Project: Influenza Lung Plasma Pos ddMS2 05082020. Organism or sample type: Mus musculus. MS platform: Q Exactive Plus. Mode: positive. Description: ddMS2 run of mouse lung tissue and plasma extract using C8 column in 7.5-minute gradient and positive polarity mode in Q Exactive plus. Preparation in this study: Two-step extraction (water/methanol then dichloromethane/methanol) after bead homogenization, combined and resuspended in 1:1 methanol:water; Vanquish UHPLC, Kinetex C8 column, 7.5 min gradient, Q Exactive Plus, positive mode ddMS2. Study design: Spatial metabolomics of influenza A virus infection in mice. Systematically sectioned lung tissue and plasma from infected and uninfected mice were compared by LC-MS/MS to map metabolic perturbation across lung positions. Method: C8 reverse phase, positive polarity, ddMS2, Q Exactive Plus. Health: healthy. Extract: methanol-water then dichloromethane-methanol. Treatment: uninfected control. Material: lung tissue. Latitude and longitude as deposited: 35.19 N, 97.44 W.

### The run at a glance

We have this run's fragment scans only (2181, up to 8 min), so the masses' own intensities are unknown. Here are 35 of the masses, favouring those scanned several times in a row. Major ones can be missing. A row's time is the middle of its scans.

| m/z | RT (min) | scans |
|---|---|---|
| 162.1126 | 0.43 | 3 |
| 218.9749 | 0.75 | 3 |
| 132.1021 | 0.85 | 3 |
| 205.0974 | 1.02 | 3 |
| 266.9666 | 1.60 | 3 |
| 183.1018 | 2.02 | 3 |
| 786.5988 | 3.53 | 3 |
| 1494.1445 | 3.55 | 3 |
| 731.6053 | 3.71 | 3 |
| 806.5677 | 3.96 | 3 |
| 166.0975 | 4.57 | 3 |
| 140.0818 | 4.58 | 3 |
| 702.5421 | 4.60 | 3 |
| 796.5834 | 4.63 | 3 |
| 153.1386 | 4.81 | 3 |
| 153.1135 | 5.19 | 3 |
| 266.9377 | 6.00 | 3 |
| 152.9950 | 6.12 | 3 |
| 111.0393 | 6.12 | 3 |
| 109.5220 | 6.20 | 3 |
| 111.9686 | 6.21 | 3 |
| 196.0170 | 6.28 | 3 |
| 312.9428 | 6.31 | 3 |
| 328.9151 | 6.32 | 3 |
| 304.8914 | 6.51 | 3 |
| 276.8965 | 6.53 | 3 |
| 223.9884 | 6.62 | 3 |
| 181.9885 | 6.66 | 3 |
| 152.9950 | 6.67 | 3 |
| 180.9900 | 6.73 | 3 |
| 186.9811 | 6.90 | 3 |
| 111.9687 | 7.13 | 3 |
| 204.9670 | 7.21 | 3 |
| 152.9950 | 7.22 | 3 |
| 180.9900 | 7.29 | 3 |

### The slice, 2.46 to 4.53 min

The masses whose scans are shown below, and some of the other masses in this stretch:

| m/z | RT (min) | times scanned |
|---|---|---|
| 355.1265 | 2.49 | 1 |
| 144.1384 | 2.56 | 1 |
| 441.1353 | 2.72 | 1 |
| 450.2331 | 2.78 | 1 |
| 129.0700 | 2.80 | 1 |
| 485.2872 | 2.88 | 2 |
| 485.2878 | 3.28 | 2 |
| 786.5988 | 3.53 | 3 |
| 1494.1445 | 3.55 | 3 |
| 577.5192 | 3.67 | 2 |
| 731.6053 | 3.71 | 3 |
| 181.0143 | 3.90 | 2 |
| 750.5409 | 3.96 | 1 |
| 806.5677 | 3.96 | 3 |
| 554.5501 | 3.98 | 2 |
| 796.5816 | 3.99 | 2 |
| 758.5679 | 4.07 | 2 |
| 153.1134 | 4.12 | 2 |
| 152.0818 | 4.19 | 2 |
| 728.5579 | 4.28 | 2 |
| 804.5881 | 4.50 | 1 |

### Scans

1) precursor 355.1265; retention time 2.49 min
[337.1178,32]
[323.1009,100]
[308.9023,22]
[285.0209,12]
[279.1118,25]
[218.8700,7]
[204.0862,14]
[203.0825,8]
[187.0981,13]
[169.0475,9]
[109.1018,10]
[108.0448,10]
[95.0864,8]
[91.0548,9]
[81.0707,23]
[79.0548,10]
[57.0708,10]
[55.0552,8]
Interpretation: Formula candidates: C17H20N2NaO5+ 0.46. Losses from the precursor: H2O to 337.1178. Low-mass fragments fit 109.1018 C8H13+, 108.0448 C6H6NO+, 95.0864 C7H11+, 91.0548 C7H7+, 81.0707 C6H9+, 79.0548 C6H7+, 57.0708 C4H9+, 55.0552 C4H7+.

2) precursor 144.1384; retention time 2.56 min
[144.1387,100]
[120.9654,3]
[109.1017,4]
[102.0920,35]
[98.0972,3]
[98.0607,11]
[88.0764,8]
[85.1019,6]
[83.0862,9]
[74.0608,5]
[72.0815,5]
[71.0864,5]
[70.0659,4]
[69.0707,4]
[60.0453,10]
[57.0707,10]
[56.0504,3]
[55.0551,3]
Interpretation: C8H18NO+; most likely C8H17NO as [M+H]+. No structure assigned.
Candidates for C8H17NO [M+H]+, with the chance of each: Octanamide, CCCCCCCC(N)=O: 0.11; other: 0.89
Peak assignments: 55.0551 C4H7+ (loss of C4H11NO); 56.0504 C3H6N+ (loss of C5H12O); 57.0707 C4H9+ (loss of C4H9NO); 60.0453 C2H6NO+ (loss of C6H12); 69.0707 C5H9+ (loss of C3H9NO); 70.0659 C4H8N+ (loss of C4H10O); 71.0864 C5H11+ (loss of C3H7NO); 72.0815 C4H10N+ (loss of C4H8O); 74.0608 C3H8NO+ (loss of C5H10); 83.0862 C6H11+ (loss of C2H7NO); 85.1019 C6H13+ (loss of C2H5NO); 88.0764 C4H10NO+ (loss of C4H8); 98.0972 C6H12N+ (loss of C2H6O); 102.0920 C5H12NO+ (loss of C3H6); 109.1017 C8H13+ (loss of H2O + NH3); 144.1387 C8H18NO+ (precursor)

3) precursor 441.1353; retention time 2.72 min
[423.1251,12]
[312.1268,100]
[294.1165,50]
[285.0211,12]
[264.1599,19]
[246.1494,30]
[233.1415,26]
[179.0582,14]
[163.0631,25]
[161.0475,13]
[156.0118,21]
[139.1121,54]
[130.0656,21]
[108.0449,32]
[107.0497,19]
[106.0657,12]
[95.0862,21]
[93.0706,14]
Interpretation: Low-mass fragments fit 130.0656 C9H8N+, 108.0449 C6H6NO+, 107.0497 C7H7O+, 106.0657 C7H8N+, 95.0862 C7H11+, 93.0706 C7H9+. Commonly read as 130.0656 (indole methylene), though other structures fit.

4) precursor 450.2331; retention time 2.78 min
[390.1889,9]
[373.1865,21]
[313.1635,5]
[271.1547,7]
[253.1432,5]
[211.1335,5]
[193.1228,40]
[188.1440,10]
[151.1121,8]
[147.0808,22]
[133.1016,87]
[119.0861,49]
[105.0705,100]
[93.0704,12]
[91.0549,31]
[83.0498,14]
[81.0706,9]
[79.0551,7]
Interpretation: C20H36NO10+; most likely C20H32O10 as [M+NH4]+. No structure assigned.
Candidates for C20H32O10 [M+NH4]+, with the chance of each: 5,6,7,8-tetraacetyloxydodecanoic acid, CCCCC(OC(C)=O)C(OC(C)=O)C(OC(C)=O)C(CCCC(=O)O)OC(C)=O: 0.08; CC(=O)OCCC(CC(CC(CC(C)OC(C)=O)OC(C)=O)OC(C)=O)OC(C)=O (in silico): 0.04; other: 0.88
Peak assignments: 79.0551 C6H7+; 81.0706 C6H9+; 83.0498 C5H7O+; 91.0549 C7H7+; 93.0704 C7H9+; 105.0705 C8H9+; 119.0861 C9H11+; 133.1016 C10H13+; 147.0808 C10H11O+; 151.1121 C10H15O+; 188.1440 C13H18N+; 193.1228 C12H17O2+; 211.1335 C12H19O3+; 271.1547 C14H23O5+; 373.1865 C18H29O8+ (loss of C2H7NO2)

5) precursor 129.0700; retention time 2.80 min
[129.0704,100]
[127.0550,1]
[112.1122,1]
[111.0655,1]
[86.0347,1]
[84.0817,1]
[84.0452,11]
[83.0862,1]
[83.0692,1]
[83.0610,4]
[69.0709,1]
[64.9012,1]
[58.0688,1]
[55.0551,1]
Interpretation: Low-mass fragments fit 127.0550 C10H7+, 55.0551 C4H7+.

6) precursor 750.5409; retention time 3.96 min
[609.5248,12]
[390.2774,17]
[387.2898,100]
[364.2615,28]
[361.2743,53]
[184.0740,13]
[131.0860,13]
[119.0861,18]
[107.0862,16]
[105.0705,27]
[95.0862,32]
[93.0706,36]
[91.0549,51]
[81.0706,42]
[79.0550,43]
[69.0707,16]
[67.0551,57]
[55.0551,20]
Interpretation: Ion formula C41H78NNaO7P+; adduct and structure open. This ion alone may not settle the call.
Peak assignments: 55.0551 C4H7+; 67.0551 C5H7+; 69.0707 C5H9+; 79.0550 C6H7+; 81.0706 C6H9+; 91.0549 C7H7+; 93.0706 C7H9+; 95.0862 C7H11+; 105.0705 C8H9+; 107.0862 C8H11+; 119.0861 C9H11+; 131.0860 C10H11+; 609.5248 C39H70NaO3+

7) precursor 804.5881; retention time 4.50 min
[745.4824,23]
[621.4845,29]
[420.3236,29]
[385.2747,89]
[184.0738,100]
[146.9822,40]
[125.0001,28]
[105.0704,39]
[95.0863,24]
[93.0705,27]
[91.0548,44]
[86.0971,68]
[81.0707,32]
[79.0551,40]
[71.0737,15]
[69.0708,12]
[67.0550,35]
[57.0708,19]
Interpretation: Ion formula C47H83NO7P+; adduct and structure open. Class: Glycerophospholipids.
Peak assignments: 57.0708 C4H9+; 67.0550 C5H7+; 69.0708 C5H9+; 79.0551 C6H7+; 81.0707 C6H9+; 86.0971 C5H12N+; 91.0548 C7H7+; 93.0705 C7H9+; 95.0863 C7H11+; 105.0704 C8H9+; 125.0001 C2H6O4P+; 184.0738 C5H15NO4P+

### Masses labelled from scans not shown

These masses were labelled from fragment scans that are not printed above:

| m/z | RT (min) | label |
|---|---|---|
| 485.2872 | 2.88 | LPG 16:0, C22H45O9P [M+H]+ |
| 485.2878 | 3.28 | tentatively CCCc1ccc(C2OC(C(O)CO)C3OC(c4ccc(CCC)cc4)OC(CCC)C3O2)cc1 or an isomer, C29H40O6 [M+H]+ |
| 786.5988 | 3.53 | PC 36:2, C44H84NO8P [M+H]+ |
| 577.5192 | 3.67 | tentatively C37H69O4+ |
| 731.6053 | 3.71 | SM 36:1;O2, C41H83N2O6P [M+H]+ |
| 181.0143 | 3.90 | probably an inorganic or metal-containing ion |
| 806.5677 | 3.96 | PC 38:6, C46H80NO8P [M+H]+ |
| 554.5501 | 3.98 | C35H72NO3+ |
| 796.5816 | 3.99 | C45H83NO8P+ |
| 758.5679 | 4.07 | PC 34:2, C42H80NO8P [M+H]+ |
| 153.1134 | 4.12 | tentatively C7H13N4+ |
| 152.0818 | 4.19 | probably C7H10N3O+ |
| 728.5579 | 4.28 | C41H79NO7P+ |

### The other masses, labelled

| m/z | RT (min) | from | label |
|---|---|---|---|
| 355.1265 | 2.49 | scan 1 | unknown |
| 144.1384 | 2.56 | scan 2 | probably C8H17NO [M+H]+ |
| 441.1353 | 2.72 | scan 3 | unknown |
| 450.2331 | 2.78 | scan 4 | probably C20H32O10 [M+NH4]+ |
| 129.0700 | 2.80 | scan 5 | unknown |
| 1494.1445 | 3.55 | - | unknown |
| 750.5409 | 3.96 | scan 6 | probably C41H78NNaO7P+ |
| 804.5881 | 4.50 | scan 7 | C47H83NO7P+ |